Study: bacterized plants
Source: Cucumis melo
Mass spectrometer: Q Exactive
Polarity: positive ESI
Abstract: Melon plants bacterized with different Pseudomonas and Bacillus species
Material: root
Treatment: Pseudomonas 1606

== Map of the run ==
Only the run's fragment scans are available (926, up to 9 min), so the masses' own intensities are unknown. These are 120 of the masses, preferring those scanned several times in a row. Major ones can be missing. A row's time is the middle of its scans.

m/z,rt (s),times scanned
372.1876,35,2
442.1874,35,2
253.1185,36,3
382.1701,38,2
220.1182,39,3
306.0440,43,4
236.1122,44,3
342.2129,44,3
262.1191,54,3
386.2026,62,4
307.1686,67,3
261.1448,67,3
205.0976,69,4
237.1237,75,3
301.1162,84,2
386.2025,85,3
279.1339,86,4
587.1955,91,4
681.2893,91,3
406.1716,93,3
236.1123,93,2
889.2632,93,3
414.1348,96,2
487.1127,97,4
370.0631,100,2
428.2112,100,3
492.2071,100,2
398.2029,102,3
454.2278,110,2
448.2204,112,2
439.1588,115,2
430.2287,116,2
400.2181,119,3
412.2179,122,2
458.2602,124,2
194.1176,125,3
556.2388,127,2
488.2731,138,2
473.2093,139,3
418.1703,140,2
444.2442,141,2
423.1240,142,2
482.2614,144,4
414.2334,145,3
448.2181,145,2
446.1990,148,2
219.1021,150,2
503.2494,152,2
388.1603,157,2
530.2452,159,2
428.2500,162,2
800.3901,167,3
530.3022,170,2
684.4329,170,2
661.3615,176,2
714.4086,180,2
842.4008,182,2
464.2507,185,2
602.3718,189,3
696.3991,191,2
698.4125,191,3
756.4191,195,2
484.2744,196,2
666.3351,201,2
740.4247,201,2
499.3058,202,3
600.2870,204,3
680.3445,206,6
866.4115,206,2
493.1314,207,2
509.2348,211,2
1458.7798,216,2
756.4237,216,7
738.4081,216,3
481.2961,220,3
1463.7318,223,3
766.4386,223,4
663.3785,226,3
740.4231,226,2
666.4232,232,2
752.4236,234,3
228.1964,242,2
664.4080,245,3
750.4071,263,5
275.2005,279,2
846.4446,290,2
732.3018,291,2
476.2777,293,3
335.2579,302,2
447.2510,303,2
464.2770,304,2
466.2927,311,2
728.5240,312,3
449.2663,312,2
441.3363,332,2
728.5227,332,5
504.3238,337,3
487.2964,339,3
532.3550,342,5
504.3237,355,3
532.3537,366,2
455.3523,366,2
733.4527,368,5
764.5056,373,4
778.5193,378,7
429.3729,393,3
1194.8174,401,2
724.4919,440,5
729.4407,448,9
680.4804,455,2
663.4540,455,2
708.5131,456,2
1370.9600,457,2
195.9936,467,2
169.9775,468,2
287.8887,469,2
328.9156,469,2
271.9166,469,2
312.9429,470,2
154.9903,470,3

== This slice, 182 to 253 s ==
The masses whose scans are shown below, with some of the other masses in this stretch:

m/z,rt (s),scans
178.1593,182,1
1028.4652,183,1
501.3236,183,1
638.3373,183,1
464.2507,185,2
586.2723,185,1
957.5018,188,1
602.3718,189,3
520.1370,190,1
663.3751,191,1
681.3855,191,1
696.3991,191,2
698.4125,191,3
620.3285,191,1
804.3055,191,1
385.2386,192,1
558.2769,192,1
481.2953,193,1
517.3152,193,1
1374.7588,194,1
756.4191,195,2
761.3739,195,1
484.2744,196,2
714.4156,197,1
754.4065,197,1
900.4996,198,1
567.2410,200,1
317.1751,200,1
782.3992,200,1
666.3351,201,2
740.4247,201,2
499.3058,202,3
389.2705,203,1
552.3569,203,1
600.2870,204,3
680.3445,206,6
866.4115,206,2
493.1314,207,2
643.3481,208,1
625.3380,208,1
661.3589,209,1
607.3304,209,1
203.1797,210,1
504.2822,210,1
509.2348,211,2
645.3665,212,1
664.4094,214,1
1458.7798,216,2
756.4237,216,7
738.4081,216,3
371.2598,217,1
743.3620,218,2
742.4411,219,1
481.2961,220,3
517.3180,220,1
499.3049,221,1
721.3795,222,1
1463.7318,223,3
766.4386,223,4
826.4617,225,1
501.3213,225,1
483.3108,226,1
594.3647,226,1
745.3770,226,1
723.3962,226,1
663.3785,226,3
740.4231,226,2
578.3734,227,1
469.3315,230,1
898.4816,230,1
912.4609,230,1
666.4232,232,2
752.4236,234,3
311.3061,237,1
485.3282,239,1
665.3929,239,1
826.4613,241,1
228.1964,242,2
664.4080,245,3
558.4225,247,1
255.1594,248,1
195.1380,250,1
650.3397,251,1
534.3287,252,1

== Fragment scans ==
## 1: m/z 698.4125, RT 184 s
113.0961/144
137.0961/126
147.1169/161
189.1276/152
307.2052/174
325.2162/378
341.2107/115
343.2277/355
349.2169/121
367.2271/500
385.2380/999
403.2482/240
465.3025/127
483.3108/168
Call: Ion C36H60NO12+, likely [M+NH4]+ of C36H56O12; structure open. Class: Steroids and steroid derivatives.
Annotated peaks:
113.0961 C7H13O+
137.0961 C9H13O+
147.1169 C11H15+
189.1276 C13H17O+
307.2052 C22H27O+
325.2162 C22H29O2+
341.2107 C22H29O3+
343.2277 C22H31O3+
349.2169 C24H29O2+
367.2271 C24H31O3+
385.2380 C24H33O4+
403.2482 C24H35O5+
Candidates for C36H56O12 [M+NH4]+, with the chance of each:
11% CC(C)(O)C=CC(O)C(C)(O)C1C(O)CC2(C)C3CC=C4C(CC(OC5OC(CO)C(O)C(O)C5O)C(=O)C4(C)C)C3(C)C(=O)CC12C (in silico)
6% CC1(C)C(=O)C(OC2OC(CO)C(O)C(O)C2O)CC2C1=CCC1C2(C)C(=O)CC2(C)C(C3(C)OC(C(C)(C)O)CC3O)C(O)CC12C
4% CC(=CC1CC(C)(O)C2C(CC3(C)C4C(O)C=C5C(CC(OC6OC(CO)C(O)C(O)C6O)C(O)C5(C)C)C4(C)C(=O)CC23C)O1)CO
79% other

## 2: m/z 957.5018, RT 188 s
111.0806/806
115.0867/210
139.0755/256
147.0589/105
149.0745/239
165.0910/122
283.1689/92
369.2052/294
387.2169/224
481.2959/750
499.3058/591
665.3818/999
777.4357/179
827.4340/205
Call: Mass differences fit C6H12O6 to 777.4357. Small ions: 115.0867 C5H11N2O+.

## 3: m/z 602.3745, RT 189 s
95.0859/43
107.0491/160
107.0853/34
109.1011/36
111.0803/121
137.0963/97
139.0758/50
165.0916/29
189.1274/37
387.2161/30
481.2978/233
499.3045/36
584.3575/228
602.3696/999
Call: Ion formula C34H52NO8+; adduct and structure open.
Annotated peaks:
95.0859 C7H11+
107.0491 C7H7O+
107.0853 C8H11+
109.1011 C8H13+
111.0803 C7H11O+
137.0963 C9H13O+
139.0758 C8H11O2+
165.0916 C10H13O2+
189.1274 C13H17O+
387.2161 C23H31O5+
499.3045 C30H43O6+ (loss of C4H9NO2)
584.3575 C34H50NO7+ (loss of H2O)
602.3696 C34H52NO8+ precursor

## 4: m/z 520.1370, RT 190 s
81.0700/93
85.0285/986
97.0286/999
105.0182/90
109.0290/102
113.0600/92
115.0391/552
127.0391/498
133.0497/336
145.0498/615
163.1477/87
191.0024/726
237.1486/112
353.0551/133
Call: Small ions: 115.0391 C5H7O3+, 109.0290 C6H5O2+, 105.0182 C3H5O4+, 85.0285 C4H5O2+, 81.0700 C6H9+. Ranked ion formulas (unconfirmed): C29H23NNaO7+, score 0.08.

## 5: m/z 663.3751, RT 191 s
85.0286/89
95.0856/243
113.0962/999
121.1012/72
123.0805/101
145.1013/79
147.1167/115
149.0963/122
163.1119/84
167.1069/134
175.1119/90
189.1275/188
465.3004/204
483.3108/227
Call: Appears at about the same time as scan 1, and together they fit one molecule, C36H56O12, as [M+NH4]+ there and [M+H-H2O]+ here. The ion is then C36H55O11+.
Annotated peaks:
85.0286 C4H5O2+
95.0856 C7H11+
113.0962 C7H13O+
121.1012 C9H13+
123.0805 C8H11O+
145.1013 C11H13+
147.1167 C11H15+
149.0963 C10H13O+
163.1119 C11H15O+
167.1069 C10H15O2+
175.1119 C12H15O+
189.1275 C13H17O+
465.3004 C30H41O4+ (loss of C6H14O7)
483.3108 C30H43O5+ (loss of C6H12O6)

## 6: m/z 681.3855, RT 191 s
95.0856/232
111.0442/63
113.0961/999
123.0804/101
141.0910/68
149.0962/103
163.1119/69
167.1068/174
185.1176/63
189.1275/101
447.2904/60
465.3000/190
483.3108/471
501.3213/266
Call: Comes out with scan 1, and the two masses fit one molecule, C36H56O12, as [M+NH4]+ there and [M+H]+ here. [M+H]+ of C36H56O12; a weak lead is CC(C)(O)CCC(=O)C(C)(O)C1C(O)CC2(C)C3CC=C4C(CC(OC5OC(CO)C(O)C(O)C5O)C(=O)C4(C)C)C3(C)C(=O)CC12C or something close to it. Class: Steroids and steroid derivatives.
Annotated peaks:
95.0856 C7H11+
111.0442 C6H7O2+
113.0961 C7H13O+
123.0804 C8H11O+
141.0910 C8H13O2+
149.0962 C10H13O+
163.1119 C11H15O+
167.1068 C10H15O2+
185.1176 C10H17O3+
189.1275 C13H17O+
483.3108 C30H43O5+ (loss of C6H14O7)
501.3213 C30H45O6+ (loss of C6H12O6)

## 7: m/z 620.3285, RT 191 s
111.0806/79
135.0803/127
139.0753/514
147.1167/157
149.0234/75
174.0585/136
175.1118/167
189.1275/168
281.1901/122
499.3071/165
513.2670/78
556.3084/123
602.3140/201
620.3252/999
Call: Small ions: 147.1167 C11H15+.

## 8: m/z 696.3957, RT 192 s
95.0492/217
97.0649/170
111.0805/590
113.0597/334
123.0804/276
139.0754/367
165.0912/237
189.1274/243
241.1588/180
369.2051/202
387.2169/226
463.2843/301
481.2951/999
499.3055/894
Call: C36H54O12, [M+NH4]+: arvenin III or an isomer (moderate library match). CC(C)(O)C=CC(=O)C(C)(O)C1C(O)CC2(C)C3CC=C4C(CC(OC5OC(CO)C(O)C(O)C5O)C(=O)C4(C)C)C3(C)C(=O)CC12C. Belongs to Lipids and lipid-like molecules > Steroids and steroid derivatives.
Annotated peaks:
95.0492 C6H7O+
97.0649 C6H9O+
111.0805 C7H11O+
113.0597 C6H9O2+
123.0804 C8H11O+
139.0754 C8H11O2+
189.1274 C13H17O+
241.1588 C17H21O+
369.2051 C23H29O4+
387.2169 C23H31O5+
499.3055 C30H43O6+ (loss of C6H15NO6)

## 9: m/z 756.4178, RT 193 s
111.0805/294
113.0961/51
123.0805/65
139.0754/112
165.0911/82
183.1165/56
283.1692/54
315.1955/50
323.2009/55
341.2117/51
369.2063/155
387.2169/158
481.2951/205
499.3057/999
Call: Ion C38H62NO14+, likely [M+NH4]+ of C38H58O14; structure open. Class: Steroids and steroid derivatives.
Annotated peaks:
111.0805 C7H11O+
113.0961 C7H13O+
123.0805 C8H11O+
139.0754 C8H11O2+
165.0911 C10H13O2+
183.1165 C14H15+
283.1692 C19H23O2+
315.1955 C20H27O3+
323.2009 C22H27O2+
341.2117 C22H29O3+
369.2063 C23H29O4+
387.2169 C23H31O5+
499.3057 C30H43O6+
Candidates for C38H58O14 [M+NH4]+, with the chance of each:
10% CC(=O)OC(C)(C)C=CC(=O)C(C)(O)C1C(O)CC2(C)C3C(O)C=C4C(CC(OC5OC(CO)C(O)C(O)C5O)C(O)C4(C)C)C3(C)C(=O)CC12C (in silico)
90% other

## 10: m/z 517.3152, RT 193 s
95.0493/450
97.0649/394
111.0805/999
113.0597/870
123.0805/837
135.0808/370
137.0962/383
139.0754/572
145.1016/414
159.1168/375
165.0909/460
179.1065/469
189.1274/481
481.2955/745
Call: Ion C30H45O7+, likely [M+H]+ of C30H44O7; structure open. Class: Steroids and steroid derivatives.
Annotated peaks:
95.0493 C6H7O+
97.0649 C6H9O+
111.0805 C7H11O+
113.0597 C6H9O2+
123.0805 C8H11O+
135.0808 C9H11O+
137.0962 C9H13O+
139.0754 C8H11O2+
145.1016 C11H13+
159.1168 C12H15+
165.0909 C10H13O2+
179.1065 C11H15O2+
189.1274 C13H17O+
481.2955 C30H41O5+ (loss of 2 H2O)
Candidates for C30H44O7 [M+H]+, with the chance of each:
25% Cucurbitacin D, CC(C)(O)C=CC(=O)C(C)(O)C1C(O)CC2(C)C3CC=C4C(CC(O)C(=O)C4(C)C)C3(C)C(=O)CC12C
75% other

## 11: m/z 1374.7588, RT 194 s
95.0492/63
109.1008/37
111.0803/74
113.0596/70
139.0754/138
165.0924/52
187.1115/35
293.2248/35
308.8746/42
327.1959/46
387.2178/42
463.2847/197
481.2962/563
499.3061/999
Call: Elutes with scan 8, and together they fit one molecule, C36H54O12, as [M+NH4]+ there and [2M+NH4]+ here. The ion is then C72H112NO24+.
Annotated peaks:
95.0492 C6H7O+
111.0803 C7H11O+
113.0596 C6H9O2+
139.0754 C8H11O2+
165.0924 C10H13O2+
327.1959 C21H27O3+
387.2178 C23H31O5+
463.2847 C30H39O4+
481.2962 C30H41O5+
499.3061 C30H43O6+

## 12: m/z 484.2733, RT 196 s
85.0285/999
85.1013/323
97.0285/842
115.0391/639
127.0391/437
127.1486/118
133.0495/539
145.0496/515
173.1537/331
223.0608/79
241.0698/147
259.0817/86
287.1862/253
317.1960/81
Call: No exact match. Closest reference: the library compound, CC1(C)C2CCC(COC3OC(COC4OCC(O)(CO)C4O)C(O)C(O)C3O)C1C2 ([M+NH4]+ 466.2647), shifted by +18.0106 (+H2O). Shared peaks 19, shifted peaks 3. That gives C21H42NO11+. The link is tentative.
Annotated peaks:
85.0285 C4H5O2+
97.0285 C5H5O2+
115.0391 C5H7O3+
127.0391 C6H7O3+
133.0495 C5H9O4+
145.0496 C6H9O4+
241.0698 C11H13O6+
259.0817 C11H15O7+
287.1862 C15H27O5+ (loss of C6H15NO6)
317.1960 C16H29O6+ (loss of C5H13NO5)

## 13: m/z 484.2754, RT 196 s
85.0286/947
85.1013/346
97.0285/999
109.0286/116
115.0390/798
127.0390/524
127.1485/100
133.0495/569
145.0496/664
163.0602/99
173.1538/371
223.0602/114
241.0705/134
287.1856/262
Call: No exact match. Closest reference: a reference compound, CC1(C)C2CCC(COC3OC(COC4OCC(O)(CO)C4O)C(O)C(O)C3O)C1C2 ([M+NH4]+ 466.2647), shifted by +18.0106 (+H2O). (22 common, 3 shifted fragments) Ion formula C21H42NO11+. The scaffold is a hypothesis.
Annotated peaks:
85.0286 C4H5O2+
97.0285 C5H5O2+
109.0286 C6H5O2+
115.0390 C5H7O3+
127.0390 C6H7O3+
133.0495 C5H9O4+
145.0496 C6H9O4+
163.0602 C6H11O5+
241.0705 C11H13O6+
287.1856 C15H27O5+ (loss of C6H15NO6)

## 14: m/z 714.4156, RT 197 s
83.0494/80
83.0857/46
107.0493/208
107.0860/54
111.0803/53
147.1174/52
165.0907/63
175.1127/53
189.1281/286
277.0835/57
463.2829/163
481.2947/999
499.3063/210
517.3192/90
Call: Small ions: 147.1174 C11H15+, 107.0860 C8H11+.

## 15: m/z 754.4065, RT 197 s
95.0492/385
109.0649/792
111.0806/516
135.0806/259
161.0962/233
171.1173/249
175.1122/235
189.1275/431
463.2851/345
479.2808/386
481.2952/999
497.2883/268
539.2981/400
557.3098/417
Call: Best ion formula, uncertain: C38H60NO14+.
Annotated peaks:
95.0492 C6H7O+
109.0649 C7H9O+
111.0806 C7H11O+
135.0806 C9H11O+
161.0962 C11H13O+
171.1173 C13H15+
175.1122 C12H15O+
189.1275 C13H17O+
481.2952 C30H41O5+
497.2883 C30H41O6+
557.3098 C32H45O8+ (loss of C6H15NO6)

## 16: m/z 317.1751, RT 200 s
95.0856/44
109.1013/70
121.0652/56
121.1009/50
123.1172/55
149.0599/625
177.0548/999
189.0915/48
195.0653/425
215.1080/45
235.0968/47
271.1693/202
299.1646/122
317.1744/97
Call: Ion formula C19H25O4+; adduct and structure open.
Annotated peaks:
95.0856 C7H11+
109.1013 C8H13+
121.0652 C8H9O+ (loss of C11H16O3)
121.1009 C9H13+ (loss of C10H12O4)
123.1172 C9H15+ (loss of C10H10O4)
149.0599 C9H9O2+ (loss of C10H16O2)
177.0548 C10H9O3+ (loss of C9H16O)
189.0915 C12H13O2+ (loss of C7H12O2)
195.0653 C10H11O4+ (loss of C9H14)
215.1080 C14H15O2+ (loss of C5H10O2)
235.0968 C13H15O4+ (loss of C6H10)
271.1693 C18H23O2+ (loss of CH2O2)
299.1646 C19H23O3+ (loss of H2O)
317.1744 C19H25O4+ precursor

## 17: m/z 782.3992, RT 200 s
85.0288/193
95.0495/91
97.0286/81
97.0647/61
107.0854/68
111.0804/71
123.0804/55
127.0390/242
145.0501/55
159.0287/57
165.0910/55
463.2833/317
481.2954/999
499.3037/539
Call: Ion C39H60NO15+, likely [M+NH4]+ of C39H56O15; structure open. Class: Steroids and steroid derivatives.
Annotated peaks:
85.0288 C4H5O2+
95.0495 C6H7O+
97.0286 C5H5O2+
97.0647 C6H9O+
107.0854 C8H11+
111.0804 C7H11O+
123.0804 C8H11O+
127.0390 C6H7O3+
145.0501 C6H9O4+
159.0287 C6H7O5+
165.0910 C10H13O2+
463.2833 C30H39O4+
481.2954 C30H41O5+
499.3037 C30H43O6+
Candidates for C39H56O15 [M+NH4]+, with the chance of each:
10% CC(C)(O)C=CC(=O)C(C)(O)C1C(O)CC2(C)C3CC=C4C(CC(OC5OC(COC(=O)CC(=O)O)C(O)C(O)C5O)C(=O)C4(C)C)C3(C)C(=O)CC12C (in silico)
90% other

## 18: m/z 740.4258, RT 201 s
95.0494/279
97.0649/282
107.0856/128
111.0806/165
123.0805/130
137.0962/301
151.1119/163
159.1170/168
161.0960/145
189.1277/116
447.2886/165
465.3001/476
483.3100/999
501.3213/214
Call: Ion C38H62NO13+, likely [M+NH4]+ of C38H58O13; structure open. Class: Steroids and steroid derivatives.
Annotated peaks:
95.0494 C6H7O+
97.0649 C6H9O+
107.0856 C8H11+
111.0806 C7H11O+
123.0805 C8H11O+
137.0962 C9H13O+
151.1119 C10H15O+
159.1170 C12H15+
161.0960 C11H13O+
189.1277 C13H17O+
483.3100 C30H43O5+
501.3213 C30H45O6+
Candidates for C38H58O13 [M+NH4]+, with the chance of each:
20% CC(=O)OC(C)(C)C=CC(=O)C(C)(O)C1C(O)CC2(C)C3CC=C4C(CC(OC5OC(CO)C(O)C(O)C5O)C(O)C4(C)C)C3(C)C(=O)CC12C
80% other

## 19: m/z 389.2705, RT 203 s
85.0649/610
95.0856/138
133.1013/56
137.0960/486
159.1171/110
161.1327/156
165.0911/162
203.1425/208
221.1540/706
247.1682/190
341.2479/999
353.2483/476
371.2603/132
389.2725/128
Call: Ion formula C24H37O4+; adduct and structure open.
Annotated peaks:
85.0649 C5H9O+
95.0856 C7H11+
133.1013 C10H13+
137.0960 C9H13O+
159.1171 C12H15+
161.1327 C12H17+
165.0911 C10H13O2+
203.1425 C14H19O+ (loss of C10H18O3)
221.1540 C14H21O2+ (loss of C10H16O2)
247.1682 C16H23O2+ (loss of C8H14O2)
341.2479 C23H33O2+ (loss of CH4O2)
353.2483 C24H33O2+ (loss of 2 H2O)
371.2603 C24H35O3+ (loss of H2O)
389.2725 C24H37O4+ precursor

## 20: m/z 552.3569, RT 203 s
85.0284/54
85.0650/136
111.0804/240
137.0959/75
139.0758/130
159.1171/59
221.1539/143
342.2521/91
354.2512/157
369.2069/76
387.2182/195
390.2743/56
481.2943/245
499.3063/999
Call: Ion C30H50NO8+, likely [M+NH4]+ of C30H46O8; structure open. Class: Steroids and steroid derivatives.
Annotated peaks:
85.0284 C4H5O2+
85.0650 C5H9O+
111.0804 C7H11O+
137.0959 C9H13O+
139.0758 C8H11O2+
159.1171 C12H15+
221.1539 C14H21O2+
354.2512 C16H36NO7+ (loss of C14H14O)
481.2943 C30H41O5+
499.3063 C30H43O6+ (loss of 2 H2O + NH3)

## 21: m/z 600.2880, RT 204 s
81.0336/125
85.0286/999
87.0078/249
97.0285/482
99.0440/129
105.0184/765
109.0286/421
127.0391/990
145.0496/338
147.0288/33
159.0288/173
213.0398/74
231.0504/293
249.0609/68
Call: Ion C25H46NO15+, likely [M+NH4]+ of C25H42O15; structure open.
Annotated peaks:
81.0336 C5H5O+
85.0286 C4H5O2+
87.0078 C3H3O3+
97.0285 C5H5O2+
99.0440 C5H7O2+
105.0184 C3H5O4+
109.0286 C6H5O2+
127.0391 C6H7O3+
145.0496 C6H9O4+
159.0288 C6H7O5+
213.0398 C9H9O6+
231.0504 C9H11O7+
249.0609 C9H13O8+

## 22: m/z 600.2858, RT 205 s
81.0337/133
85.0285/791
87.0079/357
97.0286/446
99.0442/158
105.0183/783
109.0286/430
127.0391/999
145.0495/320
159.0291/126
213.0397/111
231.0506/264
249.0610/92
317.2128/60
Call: Ion C25H46NO15+, likely [M+NH4]+ of C25H42O15; structure open.
Annotated peaks:
81.0337 C5H5O+
85.0285 C4H5O2+
87.0079 C3H3O3+
97.0286 C5H5O2+
99.0442 C5H7O2+
105.0183 C3H5O4+
109.0286 C6H5O2+
127.0391 C6H7O3+
145.0495 C6H9O4+
159.0291 C6H7O5+
213.0397 C9H9O6+
231.0506 C9H11O7+
249.0610 C9H13O8+
317.2128 C20H29O3+

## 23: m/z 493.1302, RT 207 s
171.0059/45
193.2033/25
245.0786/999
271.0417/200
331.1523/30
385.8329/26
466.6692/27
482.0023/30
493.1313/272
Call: Ion C21H26NaO12+, likely [M+Na]+ of C21H26O12; structure open.
Annotated peaks:
245.0786 C12H14NaO4+
271.0417 C9H12NaO8+
493.1313 C21H26NaO12+ precursor
Candidates for C21H26O12 [M+Na]+, with the chance of each:
14% CCCCOC(=O)c1ccccc1C(=O)OC1OC(COC(=O)CC(=O)O)C(O)C(O)C1O (in silico)
86% other

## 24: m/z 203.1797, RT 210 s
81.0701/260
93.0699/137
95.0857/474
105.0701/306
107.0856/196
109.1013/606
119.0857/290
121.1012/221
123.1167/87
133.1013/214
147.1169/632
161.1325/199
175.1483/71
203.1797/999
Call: Ion formula C15H23+; adduct and structure open.
Annotated peaks:
81.0701 C6H9+ (loss of C9H14)
93.0699 C7H9+ (loss of C8H14)
95.0857 C7H11+ (loss of C8H12)
105.0701 C8H9+ (loss of C7H14)
107.0856 C8H11+ (loss of C7H12)
109.1013 C8H13+ (loss of C7H10)
119.0857 C9H11+ (loss of C6H12)
121.1012 C9H13+ (loss of C6H10)
123.1167 C9H15+ (loss of C6H8)
133.1013 C10H13+ (loss of C5H10)
147.1169 C11H15+ (loss of C4H8)
161.1325 C12H17+ (loss of C3H6)
175.1483 C13H19+ (loss of C2H4)
203.1797 C15H23+ precursor

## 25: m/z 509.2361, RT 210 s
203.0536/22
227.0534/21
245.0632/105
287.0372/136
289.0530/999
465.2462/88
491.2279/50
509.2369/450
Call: Ion C24H38NaO10+, likely [M+Na]+ of C24H38O10; structure open.
Annotated peaks:
245.0632 C8H14NaO7+
287.0372 C9H12NaO9+
289.0530 C9H14NaO9+
465.2462 C23H38NaO8+ (loss of CO2)
491.2279 C24H36NaO9+ (loss of H2O)
509.2369 C24H38NaO10+ precursor

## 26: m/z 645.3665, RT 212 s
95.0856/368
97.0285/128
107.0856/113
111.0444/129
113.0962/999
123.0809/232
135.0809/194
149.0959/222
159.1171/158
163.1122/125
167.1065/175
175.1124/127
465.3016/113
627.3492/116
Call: Ion formula C36H53O10+; adduct and structure open. Class: Steroids and steroid derivatives.
Annotated peaks:
95.0856 C7H11+
97.0285 C5H5O2+
107.0856 C8H11+
111.0444 C6H7O2+
113.0962 C7H13O+
123.0809 C8H11O+
135.0809 C9H11O+
149.0959 C10H13O+
159.1171 C12H15+
163.1122 C11H15O+
167.1065 C10H15O2+
175.1124 C12H15O+
465.3016 C30H41O4+ (loss of C6H12O6)
627.3492 C36H51O9+ (loss of H2O)

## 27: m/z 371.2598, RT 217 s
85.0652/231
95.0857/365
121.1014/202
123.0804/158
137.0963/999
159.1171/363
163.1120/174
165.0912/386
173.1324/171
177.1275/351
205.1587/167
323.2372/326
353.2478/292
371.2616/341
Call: Ion formula C24H35O3+; adduct and structure open. Class: Steroids and steroid derivatives.
Annotated peaks:
85.0652 C5H9O+
95.0857 C7H11+
121.1014 C9H13+
123.0804 C8H11O+
137.0963 C9H13O+
159.1171 C12H15+
163.1120 C11H15O+
165.0912 C10H13O2+
173.1324 C13H17+ (loss of C11H18O3)
177.1275 C12H17O+ (loss of C12H18O2)
205.1587 C14H21O+ (loss of C10H14O2)
323.2372 C23H31O+ (loss of CH4O2)
353.2478 C24H33O2+ (loss of H2O)
371.2616 C24H35O3+ precursor

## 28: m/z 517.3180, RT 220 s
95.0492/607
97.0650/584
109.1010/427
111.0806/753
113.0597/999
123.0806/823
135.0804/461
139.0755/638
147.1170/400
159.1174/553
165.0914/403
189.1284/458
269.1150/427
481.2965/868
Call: Ion C30H45O7+, likely [M+H]+ of C30H44O7; structure open.
Annotated peaks:
95.0492 C6H7O+
97.0650 C6H9O+
109.1010 C8H13+
111.0806 C7H11O+
113.0597 C6H9O2+
123.0806 C8H11O+
135.0804 C9H11O+
139.0755 C8H11O2+
147.1170 C11H15+
159.1174 C12H15+
165.0914 C10H13O2+
189.1284 C13H17O+
481.2965 C30H41O5+ (loss of 2 H2O)
Candidates for C30H44O7 [M+H]+, with the chance of each:
14% Cucurbitacin D, CC(C)(O)C=CC(=O)C(C)(O)C1C(O)CC2(C)C3CC=C4C(CC(O)C(=O)C4(C)C)C3(C)C(=O)CC12C
86% other

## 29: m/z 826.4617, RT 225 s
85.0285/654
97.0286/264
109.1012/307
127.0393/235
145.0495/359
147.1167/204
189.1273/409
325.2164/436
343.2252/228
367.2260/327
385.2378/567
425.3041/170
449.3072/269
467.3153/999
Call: Ion C42H68NO15+, likely [M+NH4]+ of C42H64O15; structure open.
Annotated peaks:
85.0285 C4H5O2+
97.0286 C5H5O2+
109.1012 C8H13+
127.0393 C6H7O3+
145.0495 C6H9O4+
147.1167 C11H15+
189.1273 C13H17O+
325.2164 C22H29O2+
343.2252 C22H31O3+
367.2260 C24H31O3+
385.2378 C24H33O4+
425.3041 C28H41O3+
449.3072 C30H41O3+
467.3153 C30H43O4+

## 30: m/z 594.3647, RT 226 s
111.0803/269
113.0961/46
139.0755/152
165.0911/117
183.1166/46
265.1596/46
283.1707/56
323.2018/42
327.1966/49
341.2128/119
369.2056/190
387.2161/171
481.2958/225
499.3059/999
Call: [M+NH4]+ of C32H48O9; a weak lead is CC(=O)OC(C)(C)C=CC(=O)C(C)(O)C1C(O)CC2(C)C3C(O)C=C4C(CC(O)C(O)C4(C)C)C3(C)C(=O)CC12C or something close to it.
Annotated peaks:
111.0803 C7H11O+
113.0961 C7H13O+
139.0755 C8H11O2+
165.0911 C10H13O2+
183.1166 C14H15+
265.1596 C19H21O+
283.1707 C19H23O2+
323.2018 C22H27O2+
327.1966 C21H27O3+
341.2128 C22H29O3+
387.2161 C23H31O5+
481.2958 C30H41O5+
499.3059 C30H43O6+
Candidates for C32H48O9 [M+NH4]+, with the chance of each:
34% CC(=O)OC(C)(C)C=CC(=O)C(C)(O)C1C(O)CC2(C)C3C(O)C=C4C(CC(O)C(O)C4(C)C)C3(C)C(=O)CC12C
5% CC(=O)OC1C(C(C)(O)C(=O)C=CC(C)(C)O)C2(C)CC(=O)C3(C)C4CC(O)C(O)C(C)(C)C4=CCC3C2(C)C1O
4% CC(=O)OC(C)(C)C=CC(=O)C(C)(O)C1C(O)CC2(C)C3CC=C(C(C)C)C(CC(=O)CO)C3(CO)C(=O)CC12C
4% CC(=O)OC1C(O)C(C(C)(O)C(=O)C=CC(C)(C)O)C2(C)CC(=O)C3(C)C4CC(O)C(O)C(C)(C)C4=CCC3C12C
53% other

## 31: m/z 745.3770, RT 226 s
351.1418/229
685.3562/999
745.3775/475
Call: [M+Na]+ of C38H58O13; probably Arvenin II, CC(=O)OC(C)(C)CCC(=O)C(C)(O)C1C(O)CC2(C)C3CC=C4C(CC(OC5OC(CO)C(O)C(O)C5O)C(=O)C4(C)C)C3(C)C(=O)CC12C or a near isomer. Class: Steroids and steroid derivatives.
Annotated peaks:
685.3562 C36H54NaO11+ (loss of C2H4O2)
745.3775 C38H58NaO13+ precursor
Candidates for C38H58O13 [M+Na]+, with the chance of each:
45% Arvenin II, CC(=O)OC(C)(C)CCC(=O)C(C)(O)C1C(O)CC2(C)C3CC=C4C(CC(OC5OC(CO)C(O)C(O)C5O)C(=O)C4(C)C)C3(C)C(=O)CC12C
55% other

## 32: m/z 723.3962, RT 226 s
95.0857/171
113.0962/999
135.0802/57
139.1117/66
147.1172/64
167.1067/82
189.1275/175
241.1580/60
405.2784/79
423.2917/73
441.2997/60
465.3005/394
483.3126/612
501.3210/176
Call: Elutes with scan 31, and the two masses fit one molecule, C38H58O13, as [M+Na]+ there and [M+H]+ here. So this ion is probably C38H59O13+.
Annotated peaks:
95.0857 C7H11+
113.0962 C7H13O+
135.0802 C9H11O+
139.1117 C9H15O+
147.1172 C11H15+
167.1067 C10H15O2+
189.1275 C13H17O+
241.1580 C17H21O+
405.2784 C28H37O2+
423.2917 C28H39O3+
441.2997 C28H41O4+
465.3005 C30H41O4+
483.3126 C30H43O5+
501.3210 C30H45O6+
Candidates for C38H58O13 [M+H]+, with the chance of each:
15% Arvenin II, CC(=O)OC(C)(C)CCC(=O)C(C)(O)C1C(O)CC2(C)C3CC=C4C(CC(OC5OC(CO)C(O)C(O)C5O)C(=O)C4(C)C)C3(C)C(=O)CC12C
85% other

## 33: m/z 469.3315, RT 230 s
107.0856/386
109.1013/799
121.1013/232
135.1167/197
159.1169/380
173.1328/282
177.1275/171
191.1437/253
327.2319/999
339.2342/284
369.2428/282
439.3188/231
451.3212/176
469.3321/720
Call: Ion formula C30H45O4+; adduct and structure open.
Annotated peaks:
107.0856 C8H11+
109.1013 C8H13+
121.1013 C9H13+
135.1167 C10H15+
159.1169 C12H15+
173.1328 C13H17+
177.1275 C12H17O+
191.1437 C13H19O+
327.2319 C22H31O2+ (loss of C8H14O2)
339.2342 C23H31O2+ (loss of C7H14O2)
369.2428 C24H33O3+ (loss of C6H12O)
439.3188 C29H43O3+ (loss of CH2O)
451.3212 C30H43O3+ (loss of H2O)
469.3321 C30H45O4+ precursor

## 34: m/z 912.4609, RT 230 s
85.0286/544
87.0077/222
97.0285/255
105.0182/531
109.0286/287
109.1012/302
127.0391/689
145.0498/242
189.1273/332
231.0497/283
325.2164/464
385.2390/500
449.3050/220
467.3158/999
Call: Ion C45H70NO18+, likely [M+NH4]+ of C45H66O18; structure open.
Annotated peaks:
85.0286 C4H5O2+
87.0077 C3H3O3+
97.0285 C5H5O2+
105.0182 C3H5O4+
109.0286 C6H5O2+
109.1012 C8H13+
127.0391 C6H7O3+
145.0498 C6H9O4+
189.1273 C13H17O+
231.0497 C9H11O7+
325.2164 C22H29O2+
385.2390 C24H33O4+
449.3050 C30H41O3+
467.3158 C30H43O4+

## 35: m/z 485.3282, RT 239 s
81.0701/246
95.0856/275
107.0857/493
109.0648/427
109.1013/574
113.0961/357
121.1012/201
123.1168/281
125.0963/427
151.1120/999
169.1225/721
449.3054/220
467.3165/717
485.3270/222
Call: Ion formula C30H45O5+; adduct and structure open. Class: Steroids and steroid derivatives.
Annotated peaks:
81.0701 C6H9+
95.0856 C7H11+
107.0857 C8H11+
109.0648 C7H9O+
109.1013 C8H13+
113.0961 C7H13O+
121.1012 C9H13+
123.1168 C9H15+
125.0963 C8H13O+
151.1120 C10H15O+
169.1225 C10H17O2+
449.3054 C30H41O3+ (loss of 2 H2O)
467.3165 C30H43O4+ (loss of H2O)
485.3270 C30H45O5+ precursor

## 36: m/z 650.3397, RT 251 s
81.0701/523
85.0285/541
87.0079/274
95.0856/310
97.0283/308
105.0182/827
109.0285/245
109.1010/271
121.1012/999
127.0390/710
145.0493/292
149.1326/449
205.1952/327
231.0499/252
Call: Ion C30H52NO14+, likely [M+NH4]+ of C30H48O14; structure open.
Annotated peaks:
81.0701 C6H9+
85.0285 C4H5O2+
87.0079 C3H3O3+
95.0856 C7H11+
97.0283 C5H5O2+
105.0182 C3H5O4+
109.0285 C6H5O2+
109.1010 C8H13+
121.1012 C9H13+
127.0390 C6H7O3+
145.0493 C6H9O4+
149.1326 C11H17+
205.1952 C15H25+
231.0499 C9H11O7+

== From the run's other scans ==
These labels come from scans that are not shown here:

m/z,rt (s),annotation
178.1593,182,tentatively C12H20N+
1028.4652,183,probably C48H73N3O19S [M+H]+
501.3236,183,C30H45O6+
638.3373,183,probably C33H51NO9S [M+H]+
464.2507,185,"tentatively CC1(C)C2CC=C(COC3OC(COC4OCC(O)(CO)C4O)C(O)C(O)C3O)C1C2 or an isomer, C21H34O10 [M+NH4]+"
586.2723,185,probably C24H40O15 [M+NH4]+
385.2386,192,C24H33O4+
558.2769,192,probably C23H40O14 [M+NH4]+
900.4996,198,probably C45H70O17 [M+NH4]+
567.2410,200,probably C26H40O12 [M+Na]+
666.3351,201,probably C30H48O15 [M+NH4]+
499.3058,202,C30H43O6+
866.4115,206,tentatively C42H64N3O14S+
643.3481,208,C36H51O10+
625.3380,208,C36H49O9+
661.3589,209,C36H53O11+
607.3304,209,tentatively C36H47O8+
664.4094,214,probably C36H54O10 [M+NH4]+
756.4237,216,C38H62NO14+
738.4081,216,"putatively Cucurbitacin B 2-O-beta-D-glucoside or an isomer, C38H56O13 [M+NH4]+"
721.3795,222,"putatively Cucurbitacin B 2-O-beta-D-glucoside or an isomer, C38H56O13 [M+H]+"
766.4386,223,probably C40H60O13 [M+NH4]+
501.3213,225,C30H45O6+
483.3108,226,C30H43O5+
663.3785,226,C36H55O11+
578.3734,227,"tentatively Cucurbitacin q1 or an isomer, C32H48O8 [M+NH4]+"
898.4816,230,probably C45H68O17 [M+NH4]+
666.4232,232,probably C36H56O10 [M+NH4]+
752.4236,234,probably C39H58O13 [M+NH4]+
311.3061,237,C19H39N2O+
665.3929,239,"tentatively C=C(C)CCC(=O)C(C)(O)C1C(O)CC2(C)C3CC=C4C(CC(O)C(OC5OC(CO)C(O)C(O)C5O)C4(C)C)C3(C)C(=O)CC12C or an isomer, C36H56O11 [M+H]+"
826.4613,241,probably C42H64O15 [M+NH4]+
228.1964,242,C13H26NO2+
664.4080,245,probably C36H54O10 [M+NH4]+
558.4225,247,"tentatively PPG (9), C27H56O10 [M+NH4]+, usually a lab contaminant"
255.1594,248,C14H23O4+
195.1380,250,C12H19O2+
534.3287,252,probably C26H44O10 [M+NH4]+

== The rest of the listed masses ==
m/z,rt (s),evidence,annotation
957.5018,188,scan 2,no label
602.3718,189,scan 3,C34H52NO8+
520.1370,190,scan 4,no label
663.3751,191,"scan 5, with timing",probably [M+H-H2O]+ of the molecule that gives 681.3855 (C36H56O12)
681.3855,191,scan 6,"tentatively CC(C)(O)CCC(=O)C(C)(O)C1C(O)CC2(C)C3CC=C4C(CC(OC5OC(CO)C(O)C(O)C5O)C(=O)C4(C)C)C3(C)C(=O)CC12C or an isomer, C36H56O12 [M+H]+"
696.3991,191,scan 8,"tentatively arvenin III or an isomer, C36H54O12 [M+NH4]+"
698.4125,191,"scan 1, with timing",probably [M+NH4]+ of the molecule that gives 681.3855 (C36H56O12)
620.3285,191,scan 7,no label
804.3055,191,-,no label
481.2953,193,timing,probably [M+H-2H2O]+ of the molecule that gives 517.3152 (C30H44O7)
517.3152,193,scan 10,probably C30H44O7 [M+H]+
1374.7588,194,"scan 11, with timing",probably [2M+NH4]+ of the molecule that gives 696.3991 (tentatively arvenin III or an isomer)
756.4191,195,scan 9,probably C38H58O14 [M+NH4]+
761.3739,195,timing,probably [M+Na]+ of the molecule that gives 756.4191 (C38H58O14)
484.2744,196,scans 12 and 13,C21H42NO11+
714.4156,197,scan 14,no label
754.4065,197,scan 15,tentatively C38H60NO14+
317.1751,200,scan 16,C19H25O4+
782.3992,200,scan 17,probably C39H56O15 [M+NH4]+
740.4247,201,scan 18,probably C38H58O13 [M+NH4]+
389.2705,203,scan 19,C24H37O4+
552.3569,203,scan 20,probably C30H46O8 [M+NH4]+
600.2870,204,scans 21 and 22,probably C25H42O15 [M+NH4]+
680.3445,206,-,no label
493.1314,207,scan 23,probably C21H26O12 [M+Na]+
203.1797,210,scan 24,C15H23+
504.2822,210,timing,probably [M+NH4]+ of the molecule that gives 509.2348 (C24H38O10)
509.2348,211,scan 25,probably C24H38O10 [M+Na]+
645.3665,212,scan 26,C36H53O10+
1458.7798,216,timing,probably [2M+NH4]+ of the molecule that gives 738.4081 (putatively Cucurbitacin B 2-O-beta-D-glucoside or an isomer)
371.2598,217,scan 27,C24H35O3+
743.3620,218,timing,probably [M+Na]+ of the molecule that gives 721.3795 (putatively Cucurbitacin B 2-O-beta-D-glucoside or an isomer)
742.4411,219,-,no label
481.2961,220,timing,probably [M+H-2H2O]+ of the molecule that gives 517.3180 (C30H44O7)
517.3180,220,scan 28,probably C30H44O7 [M+H]+
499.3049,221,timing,probably [M+H-H2O]+ of the molecule that gives 517.3180 (C30H44O7)
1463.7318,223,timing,probably [2M+Na]+ of the molecule that gives 721.3795 (putatively Cucurbitacin B 2-O-beta-D-glucoside or an isomer)
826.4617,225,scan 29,probably C42H64O15 [M+NH4]+
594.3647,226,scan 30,"tentatively CC(=O)OC(C)(C)C=CC(=O)C(C)(O)C1C(O)CC2(C)C3C(O)C=C4C(CC(O)C(O)C4(C)C)C3(C)C(=O)CC12C or an isomer, C32H48O9 [M+NH4]+"
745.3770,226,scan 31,"likely Arvenin II or an isomer, C38H58O13 [M+Na]+"
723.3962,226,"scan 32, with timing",probably [M+H]+ of the molecule that gives 745.3770 (likely Arvenin II or an isomer)
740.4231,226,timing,probably [M+NH4]+ of the molecule that gives 745.3770 (likely Arvenin II or an isomer)
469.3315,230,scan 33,C30H45O4+
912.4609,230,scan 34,probably C45H66O18 [M+NH4]+
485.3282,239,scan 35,C30H45O5+
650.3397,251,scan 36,probably C30H48O14 [M+NH4]+

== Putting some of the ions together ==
- At 191 s, 3 masses probably come from one molecule, tentatively CC(C)(O)CCC(=O)C(C)(O)C1C(O)CC2(C)C3CC=C4C(CC(OC5OC(CO)C(O)C(O)C5O)C(=O)C4(C)C)C3(C)C(=O)CC12C or an isomer (C36H56O12): 681.3855 [M+H]+, 698.4125 [M+NH4]+ and 663.3751 [M+H-H2O]+.
- At 191 s, 2 masses probably come from one molecule, tentatively arvenin III or an isomer (C36H54O12): 696.3991 [M+NH4]+ and 1374.7588 [2M+NH4]+.
- At 193 s, 2 masses probably come from one molecule, C30H44O7: 517.3152 [M+H]+ and 481.2953 [M+H-2H2O]+.
- At 195 s, 2 masses probably come from one molecule, C38H58O14: 756.4191 [M+NH4]+ and 761.3739 [M+Na]+.
- At 211 s, 2 masses probably come from one molecule, C24H38O10: 509.2348 [M+Na]+ and 504.2822 [M+NH4]+.
- At 216 s, 2 masses probably come from one molecule, putatively Cucurbitacin B 2-O-beta-D-glucoside or an isomer (C38H56O13): 738.4081 [M+NH4]+ and 1458.7798 [2M+NH4]+.
- At 220 s, 3 masses probably come from one molecule, C30H44O7: 517.3180 [M+H]+, 499.3049 [M+H-H2O]+ and 481.2961 [M+H-2H2O]+.
- At 222 s, 3 masses probably come from one molecule, putatively Cucurbitacin B 2-O-beta-D-glucoside or an isomer (C38H56O13): 721.3795 [M+H]+, 743.3620 [M+Na]+ and 1463.7318 [2M+Na]+.
- At 226 s, 3 masses probably come from one molecule, likely Arvenin II or an isomer (C38H58O13): 745.3770 [M+Na]+, 723.3962 [M+H]+ and 740.4231 [M+NH4]+.